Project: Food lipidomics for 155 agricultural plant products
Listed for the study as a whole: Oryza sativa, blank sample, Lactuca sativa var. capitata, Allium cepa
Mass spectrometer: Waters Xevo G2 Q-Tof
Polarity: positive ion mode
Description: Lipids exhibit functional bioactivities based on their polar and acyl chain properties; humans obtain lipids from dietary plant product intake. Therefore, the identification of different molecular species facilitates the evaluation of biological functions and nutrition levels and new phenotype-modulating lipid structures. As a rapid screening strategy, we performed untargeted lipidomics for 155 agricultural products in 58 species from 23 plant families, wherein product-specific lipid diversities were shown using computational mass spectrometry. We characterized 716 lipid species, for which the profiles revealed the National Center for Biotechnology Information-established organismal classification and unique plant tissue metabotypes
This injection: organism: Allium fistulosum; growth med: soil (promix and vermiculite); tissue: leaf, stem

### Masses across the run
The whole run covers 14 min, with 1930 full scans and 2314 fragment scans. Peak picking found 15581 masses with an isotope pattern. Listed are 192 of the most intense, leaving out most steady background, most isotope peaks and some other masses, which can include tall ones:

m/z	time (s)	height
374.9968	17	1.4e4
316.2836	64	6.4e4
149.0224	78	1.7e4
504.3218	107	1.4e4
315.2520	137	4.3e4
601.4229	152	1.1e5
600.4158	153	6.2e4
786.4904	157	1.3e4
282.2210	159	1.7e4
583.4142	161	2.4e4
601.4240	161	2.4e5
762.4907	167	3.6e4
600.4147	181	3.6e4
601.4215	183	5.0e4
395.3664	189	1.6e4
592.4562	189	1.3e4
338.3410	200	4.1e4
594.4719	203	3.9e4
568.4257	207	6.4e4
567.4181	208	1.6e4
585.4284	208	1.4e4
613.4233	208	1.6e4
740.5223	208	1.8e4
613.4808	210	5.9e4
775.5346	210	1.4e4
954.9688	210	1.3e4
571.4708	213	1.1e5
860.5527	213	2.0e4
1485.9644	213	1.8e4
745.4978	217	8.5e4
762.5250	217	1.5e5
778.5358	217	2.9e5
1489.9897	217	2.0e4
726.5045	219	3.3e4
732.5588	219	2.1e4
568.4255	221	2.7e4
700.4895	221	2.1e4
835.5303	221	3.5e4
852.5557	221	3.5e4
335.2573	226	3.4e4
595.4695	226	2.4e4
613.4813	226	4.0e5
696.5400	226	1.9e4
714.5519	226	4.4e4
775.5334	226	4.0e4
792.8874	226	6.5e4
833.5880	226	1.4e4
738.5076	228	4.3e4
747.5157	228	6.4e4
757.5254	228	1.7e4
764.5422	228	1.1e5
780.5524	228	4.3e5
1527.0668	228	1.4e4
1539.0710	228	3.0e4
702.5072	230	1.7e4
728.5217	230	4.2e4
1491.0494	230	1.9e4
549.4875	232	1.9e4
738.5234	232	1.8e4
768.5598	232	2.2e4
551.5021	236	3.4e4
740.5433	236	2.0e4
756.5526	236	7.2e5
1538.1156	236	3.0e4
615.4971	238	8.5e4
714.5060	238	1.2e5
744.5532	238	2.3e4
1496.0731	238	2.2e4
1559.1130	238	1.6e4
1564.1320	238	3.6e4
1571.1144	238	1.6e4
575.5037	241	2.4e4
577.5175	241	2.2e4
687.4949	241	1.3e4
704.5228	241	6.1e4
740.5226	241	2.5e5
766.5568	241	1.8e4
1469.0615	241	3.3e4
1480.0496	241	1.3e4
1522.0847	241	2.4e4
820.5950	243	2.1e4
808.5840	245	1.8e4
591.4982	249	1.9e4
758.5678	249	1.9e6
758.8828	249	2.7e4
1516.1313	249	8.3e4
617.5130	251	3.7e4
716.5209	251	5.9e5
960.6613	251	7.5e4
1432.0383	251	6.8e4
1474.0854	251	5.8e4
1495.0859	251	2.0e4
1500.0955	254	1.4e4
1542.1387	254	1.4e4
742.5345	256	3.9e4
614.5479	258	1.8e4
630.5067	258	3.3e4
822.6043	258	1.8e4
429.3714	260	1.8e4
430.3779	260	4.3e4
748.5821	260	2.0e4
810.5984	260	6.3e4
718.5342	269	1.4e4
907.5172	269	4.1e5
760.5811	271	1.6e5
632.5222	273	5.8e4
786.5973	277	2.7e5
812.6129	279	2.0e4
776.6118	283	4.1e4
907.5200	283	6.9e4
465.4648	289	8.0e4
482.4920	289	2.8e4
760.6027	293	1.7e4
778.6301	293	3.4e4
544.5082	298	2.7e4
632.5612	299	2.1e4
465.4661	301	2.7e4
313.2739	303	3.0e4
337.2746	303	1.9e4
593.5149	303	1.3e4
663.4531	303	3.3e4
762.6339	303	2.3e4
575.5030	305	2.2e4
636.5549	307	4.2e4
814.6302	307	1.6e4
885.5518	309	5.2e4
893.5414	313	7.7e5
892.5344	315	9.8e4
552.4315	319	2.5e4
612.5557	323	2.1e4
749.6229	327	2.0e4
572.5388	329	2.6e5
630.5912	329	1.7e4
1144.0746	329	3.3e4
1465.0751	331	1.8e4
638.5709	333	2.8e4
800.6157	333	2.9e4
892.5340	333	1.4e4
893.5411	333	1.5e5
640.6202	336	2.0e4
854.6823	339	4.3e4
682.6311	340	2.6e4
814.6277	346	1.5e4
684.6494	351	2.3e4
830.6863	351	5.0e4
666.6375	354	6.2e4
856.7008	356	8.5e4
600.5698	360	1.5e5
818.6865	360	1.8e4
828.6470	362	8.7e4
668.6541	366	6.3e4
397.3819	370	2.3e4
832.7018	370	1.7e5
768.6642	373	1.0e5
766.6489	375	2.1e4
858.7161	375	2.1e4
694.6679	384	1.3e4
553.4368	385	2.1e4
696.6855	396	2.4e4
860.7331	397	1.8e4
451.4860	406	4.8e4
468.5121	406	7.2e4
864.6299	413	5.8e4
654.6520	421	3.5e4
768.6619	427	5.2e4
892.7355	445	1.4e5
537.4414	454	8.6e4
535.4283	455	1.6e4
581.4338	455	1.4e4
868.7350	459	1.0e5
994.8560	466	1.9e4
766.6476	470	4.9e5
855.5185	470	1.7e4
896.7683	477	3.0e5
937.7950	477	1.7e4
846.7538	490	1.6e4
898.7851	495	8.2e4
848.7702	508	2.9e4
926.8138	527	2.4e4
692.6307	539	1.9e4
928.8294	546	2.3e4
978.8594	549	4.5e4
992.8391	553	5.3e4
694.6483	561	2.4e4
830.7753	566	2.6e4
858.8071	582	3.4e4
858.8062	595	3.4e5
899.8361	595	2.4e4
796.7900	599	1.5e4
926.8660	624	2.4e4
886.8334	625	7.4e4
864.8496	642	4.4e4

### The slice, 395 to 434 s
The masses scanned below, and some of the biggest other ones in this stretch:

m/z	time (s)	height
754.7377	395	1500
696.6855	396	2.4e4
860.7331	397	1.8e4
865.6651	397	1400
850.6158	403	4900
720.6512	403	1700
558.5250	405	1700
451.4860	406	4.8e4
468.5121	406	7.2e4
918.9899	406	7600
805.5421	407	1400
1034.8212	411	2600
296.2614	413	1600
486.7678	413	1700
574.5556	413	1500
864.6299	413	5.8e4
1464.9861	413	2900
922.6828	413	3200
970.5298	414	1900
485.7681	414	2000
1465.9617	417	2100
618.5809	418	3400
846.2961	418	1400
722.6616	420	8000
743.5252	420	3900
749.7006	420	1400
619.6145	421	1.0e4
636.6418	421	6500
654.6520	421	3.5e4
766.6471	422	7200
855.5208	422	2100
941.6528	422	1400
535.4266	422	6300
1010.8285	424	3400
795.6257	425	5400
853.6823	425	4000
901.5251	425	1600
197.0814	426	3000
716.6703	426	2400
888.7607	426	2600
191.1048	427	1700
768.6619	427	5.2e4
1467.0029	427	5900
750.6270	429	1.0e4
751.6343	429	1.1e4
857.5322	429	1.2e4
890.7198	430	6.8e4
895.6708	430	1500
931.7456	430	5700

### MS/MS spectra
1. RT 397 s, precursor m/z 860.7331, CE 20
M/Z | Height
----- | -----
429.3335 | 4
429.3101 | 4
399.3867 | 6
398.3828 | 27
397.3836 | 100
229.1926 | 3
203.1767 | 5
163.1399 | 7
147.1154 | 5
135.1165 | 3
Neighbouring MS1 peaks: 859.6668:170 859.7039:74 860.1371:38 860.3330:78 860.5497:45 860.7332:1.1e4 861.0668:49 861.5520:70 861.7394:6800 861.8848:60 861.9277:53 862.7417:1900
C53H98NO7+; most likely C53H94O7 as [M+NH4]+. No structure assigned. Likely class: Steroids and steroid derivatives.
Annotated peaks:
- 397.3836 = C29H49+

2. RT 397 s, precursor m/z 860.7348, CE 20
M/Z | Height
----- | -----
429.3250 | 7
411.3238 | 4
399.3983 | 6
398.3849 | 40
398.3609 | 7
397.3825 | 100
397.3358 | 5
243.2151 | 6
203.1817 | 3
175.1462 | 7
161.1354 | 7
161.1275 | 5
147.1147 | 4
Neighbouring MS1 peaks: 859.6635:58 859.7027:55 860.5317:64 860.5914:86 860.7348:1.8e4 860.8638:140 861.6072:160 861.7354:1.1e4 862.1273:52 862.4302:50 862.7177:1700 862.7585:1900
C53H98NO7+; most likely C53H94O7 as [M+NH4]+. No structure assigned. Likely class: Steroids and steroid derivatives.
Annotated peaks:
- 397.3825 = C29H49+
- 399.3983 = C29H51+

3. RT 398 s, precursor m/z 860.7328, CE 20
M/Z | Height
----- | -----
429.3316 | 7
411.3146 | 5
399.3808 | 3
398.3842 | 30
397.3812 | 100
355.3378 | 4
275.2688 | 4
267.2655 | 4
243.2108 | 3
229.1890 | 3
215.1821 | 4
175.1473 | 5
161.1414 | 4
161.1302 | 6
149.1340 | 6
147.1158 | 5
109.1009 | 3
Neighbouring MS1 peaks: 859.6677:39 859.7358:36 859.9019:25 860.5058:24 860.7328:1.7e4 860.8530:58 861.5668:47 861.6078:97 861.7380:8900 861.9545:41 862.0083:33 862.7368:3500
Ion formula C53H98NO7+; adduct and structure open.

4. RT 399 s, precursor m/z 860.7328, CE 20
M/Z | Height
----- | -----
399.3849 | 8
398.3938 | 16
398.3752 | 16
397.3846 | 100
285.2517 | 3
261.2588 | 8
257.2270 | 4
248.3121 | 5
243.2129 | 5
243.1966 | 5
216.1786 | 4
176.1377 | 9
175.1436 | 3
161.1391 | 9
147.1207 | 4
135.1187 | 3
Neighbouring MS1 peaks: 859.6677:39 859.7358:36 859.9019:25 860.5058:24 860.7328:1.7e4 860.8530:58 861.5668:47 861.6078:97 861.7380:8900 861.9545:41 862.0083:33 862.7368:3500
Ion formula C53H98NO7+; adduct and structure open.

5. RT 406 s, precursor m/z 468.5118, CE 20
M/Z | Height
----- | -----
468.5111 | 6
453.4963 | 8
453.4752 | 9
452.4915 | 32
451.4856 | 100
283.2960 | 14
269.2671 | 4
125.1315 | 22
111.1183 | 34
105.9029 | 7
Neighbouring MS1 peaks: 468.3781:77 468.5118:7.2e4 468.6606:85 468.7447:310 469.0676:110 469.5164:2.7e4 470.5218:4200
Best ion formula, uncertain: C31H66NO+. A better scan would help confirm this.

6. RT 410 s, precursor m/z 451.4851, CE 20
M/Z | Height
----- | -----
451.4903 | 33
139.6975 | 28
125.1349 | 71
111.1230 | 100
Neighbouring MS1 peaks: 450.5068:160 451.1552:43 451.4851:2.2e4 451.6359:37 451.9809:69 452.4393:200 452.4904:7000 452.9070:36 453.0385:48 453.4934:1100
Elutes with scan 5, and the two masses fit one molecule, C31H62O, as [M+NH4]+ there and [M+H]+ here. So this ion is probably C31H63O+.

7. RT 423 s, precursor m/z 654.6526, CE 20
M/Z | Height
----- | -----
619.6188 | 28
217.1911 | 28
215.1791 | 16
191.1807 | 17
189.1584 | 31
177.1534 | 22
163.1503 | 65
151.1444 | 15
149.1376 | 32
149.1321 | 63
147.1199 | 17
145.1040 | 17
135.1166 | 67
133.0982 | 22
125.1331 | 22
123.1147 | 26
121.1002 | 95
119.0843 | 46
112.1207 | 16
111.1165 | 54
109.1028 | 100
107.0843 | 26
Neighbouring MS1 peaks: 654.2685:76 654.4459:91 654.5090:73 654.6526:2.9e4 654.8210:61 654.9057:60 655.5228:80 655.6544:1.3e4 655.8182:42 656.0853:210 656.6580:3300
Fragments with one fitting formula: 149.1321 C11H17+, 135.1166 C10H15+, 111.1165 C8H15+. No formula scored well. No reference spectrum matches.

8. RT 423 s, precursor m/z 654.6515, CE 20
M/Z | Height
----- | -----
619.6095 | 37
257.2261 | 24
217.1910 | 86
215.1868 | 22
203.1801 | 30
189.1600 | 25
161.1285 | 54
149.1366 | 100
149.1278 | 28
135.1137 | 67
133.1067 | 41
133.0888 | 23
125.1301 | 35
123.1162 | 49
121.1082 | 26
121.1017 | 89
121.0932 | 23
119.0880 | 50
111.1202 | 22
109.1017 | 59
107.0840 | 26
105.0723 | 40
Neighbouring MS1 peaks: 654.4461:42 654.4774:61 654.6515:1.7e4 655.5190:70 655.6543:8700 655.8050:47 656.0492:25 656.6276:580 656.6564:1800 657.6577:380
Fragments with one fitting formula: 161.1285 C7H17N2O2+, 109.1017 C8H13+. No formula scored well. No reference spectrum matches.

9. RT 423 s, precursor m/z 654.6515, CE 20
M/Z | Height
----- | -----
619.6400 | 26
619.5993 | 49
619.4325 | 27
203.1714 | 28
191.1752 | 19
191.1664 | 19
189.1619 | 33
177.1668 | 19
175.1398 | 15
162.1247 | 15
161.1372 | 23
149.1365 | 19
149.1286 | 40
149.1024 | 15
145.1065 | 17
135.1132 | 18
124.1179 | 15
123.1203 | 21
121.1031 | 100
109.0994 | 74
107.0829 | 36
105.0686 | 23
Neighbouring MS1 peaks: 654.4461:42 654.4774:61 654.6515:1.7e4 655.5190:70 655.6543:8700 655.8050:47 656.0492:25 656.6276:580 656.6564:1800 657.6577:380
Fragments with one fitting formula: 149.1286 C6H17N2O2+, 135.1132 C5H15N2O2+. No formula scored well. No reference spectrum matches.

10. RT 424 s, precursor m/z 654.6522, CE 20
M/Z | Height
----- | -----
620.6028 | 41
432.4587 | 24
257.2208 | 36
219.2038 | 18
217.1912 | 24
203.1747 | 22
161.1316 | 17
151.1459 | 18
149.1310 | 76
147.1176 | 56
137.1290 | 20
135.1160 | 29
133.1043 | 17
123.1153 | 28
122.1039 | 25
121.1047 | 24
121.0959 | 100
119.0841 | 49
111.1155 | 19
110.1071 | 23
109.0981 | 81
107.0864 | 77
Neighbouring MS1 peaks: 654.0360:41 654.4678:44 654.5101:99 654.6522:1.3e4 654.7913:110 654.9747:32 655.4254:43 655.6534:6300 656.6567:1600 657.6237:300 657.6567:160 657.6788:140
No formula scored well. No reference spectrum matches.

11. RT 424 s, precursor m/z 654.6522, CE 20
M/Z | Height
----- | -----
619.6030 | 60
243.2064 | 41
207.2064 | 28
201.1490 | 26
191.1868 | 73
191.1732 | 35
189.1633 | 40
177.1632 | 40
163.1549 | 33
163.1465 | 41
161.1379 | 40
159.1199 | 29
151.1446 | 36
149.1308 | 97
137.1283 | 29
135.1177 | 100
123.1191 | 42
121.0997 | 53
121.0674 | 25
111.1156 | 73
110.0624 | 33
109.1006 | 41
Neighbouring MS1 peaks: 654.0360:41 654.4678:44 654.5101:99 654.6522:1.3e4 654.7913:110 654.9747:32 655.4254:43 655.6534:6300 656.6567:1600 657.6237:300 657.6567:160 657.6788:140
Fragments with one fitting formula: 163.1549 C6H19N4O+. No formula scored well. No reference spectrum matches.

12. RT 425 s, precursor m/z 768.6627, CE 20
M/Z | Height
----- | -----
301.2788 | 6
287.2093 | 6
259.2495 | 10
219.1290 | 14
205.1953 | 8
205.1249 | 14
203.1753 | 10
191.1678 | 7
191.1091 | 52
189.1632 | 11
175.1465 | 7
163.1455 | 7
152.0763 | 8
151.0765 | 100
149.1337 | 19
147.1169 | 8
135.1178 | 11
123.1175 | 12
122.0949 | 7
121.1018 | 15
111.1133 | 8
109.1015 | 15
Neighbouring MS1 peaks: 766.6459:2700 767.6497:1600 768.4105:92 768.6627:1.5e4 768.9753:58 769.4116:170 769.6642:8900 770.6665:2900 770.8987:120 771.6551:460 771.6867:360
Best ion formula, uncertain: C53H86NO2+. A better scan would help confirm this.

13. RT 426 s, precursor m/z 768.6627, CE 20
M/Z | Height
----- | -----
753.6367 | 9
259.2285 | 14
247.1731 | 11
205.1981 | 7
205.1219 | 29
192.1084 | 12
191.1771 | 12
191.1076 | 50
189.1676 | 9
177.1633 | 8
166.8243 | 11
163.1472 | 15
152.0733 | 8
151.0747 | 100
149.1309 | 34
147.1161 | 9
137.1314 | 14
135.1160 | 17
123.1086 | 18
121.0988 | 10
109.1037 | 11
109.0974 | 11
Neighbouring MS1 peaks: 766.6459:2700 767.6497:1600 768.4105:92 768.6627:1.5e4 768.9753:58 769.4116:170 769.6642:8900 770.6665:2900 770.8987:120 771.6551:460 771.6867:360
C53H86NO2+; most likely C53H82O2 as [M+NH4]+. No structure assigned. Likely class: Prenol lipids. A better scan would help confirm this.
Annotated peaks:
- 135.1160 = C10H15+
- 147.1161 = C11H15+
- 151.0747 = C9H11O2+
- 163.1472 = C12H19+
- 177.1633 = C13H21+
- 191.1076 = C12H15O2+
- 205.1219 = C13H17O2+
- 259.2285 = C18H29N+•
Ranked candidates for C53H82O2 [M+NH4]+:
- plastochromanol 8, CC(C)=CCCC(C)=CCCC(C)=CCCC(C)=CCCC(C)=CCCC(C)=CCCC(C)=CCCC(C)=CCCC1(C)CCc2cc(O)c(C)c(C)c2O1: 23%
- plastoquinol-9, CC(C)=CCCC(C)=CCCC(C)=CCCC(C)=CCCC(C)=CCCC(C)=CCCC(C)=CCCC(C)=CCCC(C)=CCc1cc(O)c(C)c(C)c1O: 10%
- other: 67%

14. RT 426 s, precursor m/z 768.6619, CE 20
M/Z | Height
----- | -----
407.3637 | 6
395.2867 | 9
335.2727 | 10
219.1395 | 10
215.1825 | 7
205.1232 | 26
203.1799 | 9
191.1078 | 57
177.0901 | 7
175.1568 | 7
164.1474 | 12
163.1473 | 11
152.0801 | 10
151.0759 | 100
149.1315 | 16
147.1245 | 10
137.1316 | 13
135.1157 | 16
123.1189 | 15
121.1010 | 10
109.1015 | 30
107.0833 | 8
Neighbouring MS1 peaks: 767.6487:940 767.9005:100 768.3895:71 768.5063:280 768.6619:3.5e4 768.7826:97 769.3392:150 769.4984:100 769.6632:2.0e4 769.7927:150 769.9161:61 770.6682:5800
C53H86NO2+; most likely C53H82O2 as [M+NH4]+. No structure assigned. Likely class: Prenol lipids. A better scan would help confirm this.
Annotated peaks:
- 109.1015 = C8H13+
- 137.1316 = C10H17+
- 149.1315 = C11H17+
- 151.0759 = C9H11O2+
- 163.1473 = C12H19+
- 177.0901 = C11H13O2+
- 203.1799 = C15H23+
- 205.1232 = C13H17O2+
- 335.2727 = C25H35+
Ranked candidates for C53H82O2 [M+NH4]+:
- plastochromanol 8, CC(C)=CCCC(C)=CCCC(C)=CCCC(C)=CCCC(C)=CCCC(C)=CCCC(C)=CCCC(C)=CCCC1(C)CCc2cc(O)c(C)c(C)c2O1: 23%
- plastoquinol-9, CC(C)=CCCC(C)=CCCC(C)=CCCC(C)=CCCC(C)=CCCC(C)=CCCC(C)=CCCC(C)=CCCC(C)=CCc1cc(O)c(C)c(C)c1O: 10%
- other: 67%

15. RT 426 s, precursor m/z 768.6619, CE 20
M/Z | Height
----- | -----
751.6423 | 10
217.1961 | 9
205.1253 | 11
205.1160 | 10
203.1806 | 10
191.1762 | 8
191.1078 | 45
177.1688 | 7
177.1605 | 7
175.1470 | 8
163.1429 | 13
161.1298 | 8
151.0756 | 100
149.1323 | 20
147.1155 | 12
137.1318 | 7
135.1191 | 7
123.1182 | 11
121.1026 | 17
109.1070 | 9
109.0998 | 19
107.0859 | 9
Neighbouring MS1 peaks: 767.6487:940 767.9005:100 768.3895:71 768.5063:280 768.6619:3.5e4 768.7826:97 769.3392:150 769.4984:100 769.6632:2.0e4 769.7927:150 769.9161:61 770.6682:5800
Best ion formula, uncertain: C53H86NO2+. A better scan would help confirm this.

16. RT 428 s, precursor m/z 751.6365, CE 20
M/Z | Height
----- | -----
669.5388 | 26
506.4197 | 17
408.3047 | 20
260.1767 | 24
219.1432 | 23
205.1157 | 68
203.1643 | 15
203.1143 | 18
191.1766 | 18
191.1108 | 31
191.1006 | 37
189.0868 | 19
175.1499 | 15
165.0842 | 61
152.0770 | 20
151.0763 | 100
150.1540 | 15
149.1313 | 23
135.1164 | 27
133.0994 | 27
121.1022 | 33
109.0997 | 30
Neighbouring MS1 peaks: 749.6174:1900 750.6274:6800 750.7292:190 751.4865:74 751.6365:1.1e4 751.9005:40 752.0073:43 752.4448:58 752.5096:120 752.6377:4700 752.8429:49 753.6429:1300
Best ion formula, uncertain: C53H83O2+. Another ion of the same compound would help confirm this. Much of the strong signal is not assigned to this ion.

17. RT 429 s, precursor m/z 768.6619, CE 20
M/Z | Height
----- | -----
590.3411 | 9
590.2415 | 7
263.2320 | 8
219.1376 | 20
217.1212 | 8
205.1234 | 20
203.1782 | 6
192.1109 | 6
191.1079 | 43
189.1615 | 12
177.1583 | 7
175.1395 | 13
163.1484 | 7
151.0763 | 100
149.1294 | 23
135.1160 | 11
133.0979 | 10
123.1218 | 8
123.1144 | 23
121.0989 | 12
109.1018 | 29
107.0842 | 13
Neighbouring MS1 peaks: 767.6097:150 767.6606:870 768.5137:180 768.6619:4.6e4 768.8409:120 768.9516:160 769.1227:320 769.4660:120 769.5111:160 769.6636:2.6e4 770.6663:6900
Best ion formula, uncertain: C53H86NO2+. A better scan would help confirm this.
Annotated peaks:
- 109.1018 = C8H13+
- 135.1160 = C10H15+
- 151.0763 = C9H11O2+
- 163.1484 = C12H19+
- 219.1376 = C14H19O2+

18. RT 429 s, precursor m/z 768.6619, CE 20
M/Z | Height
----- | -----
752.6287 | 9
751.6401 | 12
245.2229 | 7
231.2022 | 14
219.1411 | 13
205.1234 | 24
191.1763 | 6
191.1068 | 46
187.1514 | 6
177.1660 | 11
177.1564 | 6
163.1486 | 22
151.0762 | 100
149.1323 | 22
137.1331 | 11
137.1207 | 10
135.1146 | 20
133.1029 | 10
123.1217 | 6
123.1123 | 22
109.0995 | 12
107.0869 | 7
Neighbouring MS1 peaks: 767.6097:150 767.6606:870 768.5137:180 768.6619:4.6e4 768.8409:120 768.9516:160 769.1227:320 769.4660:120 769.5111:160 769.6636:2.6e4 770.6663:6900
Best ion formula, uncertain: C53H86NO2+. A better scan would help confirm this.
Annotated peaks:
- 137.1331 = C10H17+
- 149.1323 = C11H17+
- 151.0762 = C9H11O2+
- 163.1486 = C12H19+
- 191.1068 = C12H15O2+
- 751.6401 = C53H83O2+ (NH3 lost)

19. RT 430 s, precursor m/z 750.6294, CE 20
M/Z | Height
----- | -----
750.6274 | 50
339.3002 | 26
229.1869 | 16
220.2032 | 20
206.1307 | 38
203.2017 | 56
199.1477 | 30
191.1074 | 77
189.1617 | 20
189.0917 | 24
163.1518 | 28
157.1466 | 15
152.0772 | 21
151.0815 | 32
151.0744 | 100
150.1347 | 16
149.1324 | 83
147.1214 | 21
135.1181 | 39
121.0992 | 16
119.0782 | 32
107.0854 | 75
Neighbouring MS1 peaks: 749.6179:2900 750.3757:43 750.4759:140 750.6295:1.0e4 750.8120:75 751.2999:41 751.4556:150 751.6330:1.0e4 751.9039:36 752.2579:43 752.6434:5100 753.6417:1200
Fragments with one fitting formula: 149.1324 C11H17+, 107.0854 C8H11+. No formula scored well. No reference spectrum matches.

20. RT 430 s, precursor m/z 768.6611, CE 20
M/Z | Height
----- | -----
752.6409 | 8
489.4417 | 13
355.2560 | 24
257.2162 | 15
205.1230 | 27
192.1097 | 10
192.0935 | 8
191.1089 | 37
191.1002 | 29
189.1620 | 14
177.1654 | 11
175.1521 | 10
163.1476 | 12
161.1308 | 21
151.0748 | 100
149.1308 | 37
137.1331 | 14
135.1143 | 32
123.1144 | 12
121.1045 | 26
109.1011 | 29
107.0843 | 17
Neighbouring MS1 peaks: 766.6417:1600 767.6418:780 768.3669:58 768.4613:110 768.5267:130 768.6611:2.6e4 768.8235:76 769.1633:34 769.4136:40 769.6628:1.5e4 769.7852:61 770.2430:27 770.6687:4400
Best ion formula, uncertain: C53H86NO2+. A better scan would help confirm this.

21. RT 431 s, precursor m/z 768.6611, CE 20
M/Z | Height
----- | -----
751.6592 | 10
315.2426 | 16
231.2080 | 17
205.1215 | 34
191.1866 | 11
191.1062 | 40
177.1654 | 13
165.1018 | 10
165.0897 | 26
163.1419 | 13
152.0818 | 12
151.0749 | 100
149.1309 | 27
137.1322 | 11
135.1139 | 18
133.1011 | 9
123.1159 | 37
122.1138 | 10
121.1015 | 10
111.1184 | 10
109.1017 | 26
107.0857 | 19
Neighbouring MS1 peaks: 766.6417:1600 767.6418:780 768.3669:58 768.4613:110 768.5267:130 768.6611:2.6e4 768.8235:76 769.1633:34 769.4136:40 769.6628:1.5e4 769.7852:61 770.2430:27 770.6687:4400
Best ion formula, uncertain: C53H86NO2+. A better scan would help confirm this.
Annotated peaks:
- 107.0857 = C8H11+
- 109.1017 = C8H13+
- 123.1159 = C9H15+
- 133.1011 = C10H13+
- 137.1322 = C10H17+
- 151.0749 = C9H11O2+
- 191.1062 = C12H15O2+
- 205.1215 = C13H17O2+

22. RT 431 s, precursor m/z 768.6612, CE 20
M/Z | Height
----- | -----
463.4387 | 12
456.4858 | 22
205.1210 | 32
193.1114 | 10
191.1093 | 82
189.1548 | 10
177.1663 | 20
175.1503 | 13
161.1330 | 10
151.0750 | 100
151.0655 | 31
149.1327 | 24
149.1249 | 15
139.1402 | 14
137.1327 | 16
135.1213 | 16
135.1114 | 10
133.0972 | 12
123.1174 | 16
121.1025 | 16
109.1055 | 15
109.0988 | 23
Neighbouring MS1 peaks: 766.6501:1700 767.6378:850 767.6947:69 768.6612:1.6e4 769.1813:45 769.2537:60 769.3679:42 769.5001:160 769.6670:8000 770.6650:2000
Best ion formula, uncertain: C53H86NO2+. A better scan would help confirm this. Much of the strong signal is not assigned to this ion.

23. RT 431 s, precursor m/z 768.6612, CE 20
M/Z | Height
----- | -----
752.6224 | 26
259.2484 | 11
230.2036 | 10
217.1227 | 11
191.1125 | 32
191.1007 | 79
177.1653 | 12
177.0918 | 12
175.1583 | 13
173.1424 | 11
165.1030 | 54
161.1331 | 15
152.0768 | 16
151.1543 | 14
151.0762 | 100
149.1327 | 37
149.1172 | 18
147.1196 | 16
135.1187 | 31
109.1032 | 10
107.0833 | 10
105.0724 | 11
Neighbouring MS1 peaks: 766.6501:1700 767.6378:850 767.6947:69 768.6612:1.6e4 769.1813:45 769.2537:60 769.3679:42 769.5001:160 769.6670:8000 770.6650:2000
Best ion formula, uncertain: C53H86NO2+. A better scan would help confirm this. Much of the strong signal is not assigned to this ion.

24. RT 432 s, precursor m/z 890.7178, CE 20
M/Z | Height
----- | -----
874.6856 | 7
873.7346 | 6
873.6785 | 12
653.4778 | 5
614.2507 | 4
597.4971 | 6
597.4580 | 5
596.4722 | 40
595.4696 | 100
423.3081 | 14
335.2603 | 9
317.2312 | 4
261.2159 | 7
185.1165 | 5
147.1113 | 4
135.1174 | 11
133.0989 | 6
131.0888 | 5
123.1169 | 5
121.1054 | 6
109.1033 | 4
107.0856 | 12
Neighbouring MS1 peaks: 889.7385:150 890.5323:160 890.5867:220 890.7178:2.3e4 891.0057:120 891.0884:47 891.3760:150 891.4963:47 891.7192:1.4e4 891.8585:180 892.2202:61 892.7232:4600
Fragments with one fitting formula: 135.1174 C10H15+, 123.1169 C9H15+, 107.0856 C8H11+. No formula scored well. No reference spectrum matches.

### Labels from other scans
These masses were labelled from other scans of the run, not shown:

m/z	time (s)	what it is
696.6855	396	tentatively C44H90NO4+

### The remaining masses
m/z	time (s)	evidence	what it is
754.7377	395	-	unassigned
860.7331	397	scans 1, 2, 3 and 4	probably C53H94O7 [M+NH4]+
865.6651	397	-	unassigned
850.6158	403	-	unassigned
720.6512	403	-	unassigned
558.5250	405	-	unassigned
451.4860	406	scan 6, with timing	probably [M+H]+ of the molecule that gives 468.5121 (tentatively C31H62O)
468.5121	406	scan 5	tentatively C31H66NO+, which with 451.4860 and 918.9899 fits [M+NH4]+ of C31H62O
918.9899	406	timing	probably [2M+NH4]+ of the molecule that gives 468.5121 (tentatively C31H62O)
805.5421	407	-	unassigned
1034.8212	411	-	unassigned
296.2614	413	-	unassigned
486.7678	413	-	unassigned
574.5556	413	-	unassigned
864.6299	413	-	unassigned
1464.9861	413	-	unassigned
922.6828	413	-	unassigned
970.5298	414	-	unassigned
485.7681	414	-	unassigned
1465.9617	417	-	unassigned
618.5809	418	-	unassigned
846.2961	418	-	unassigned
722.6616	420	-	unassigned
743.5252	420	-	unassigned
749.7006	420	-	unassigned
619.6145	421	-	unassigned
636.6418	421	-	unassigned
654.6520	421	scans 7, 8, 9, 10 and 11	unassigned
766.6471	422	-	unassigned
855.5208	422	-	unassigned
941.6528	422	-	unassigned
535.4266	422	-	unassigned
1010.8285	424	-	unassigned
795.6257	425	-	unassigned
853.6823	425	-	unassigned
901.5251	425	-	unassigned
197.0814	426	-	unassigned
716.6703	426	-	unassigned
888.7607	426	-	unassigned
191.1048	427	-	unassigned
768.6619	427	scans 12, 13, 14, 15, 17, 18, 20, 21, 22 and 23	probably C53H82O2 [M+NH4]+
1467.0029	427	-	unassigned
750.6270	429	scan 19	unassigned
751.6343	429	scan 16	tentatively C53H83O2+ (the spectrum may be mixed)
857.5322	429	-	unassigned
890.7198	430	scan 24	unassigned
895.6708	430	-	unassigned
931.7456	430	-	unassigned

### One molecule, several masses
- At 406 s, 3 masses probably come from one molecule, C31H62O: 468.5121 [M+NH4]+, 451.4860 [M+H]+ and 918.9899 [2M+NH4]+.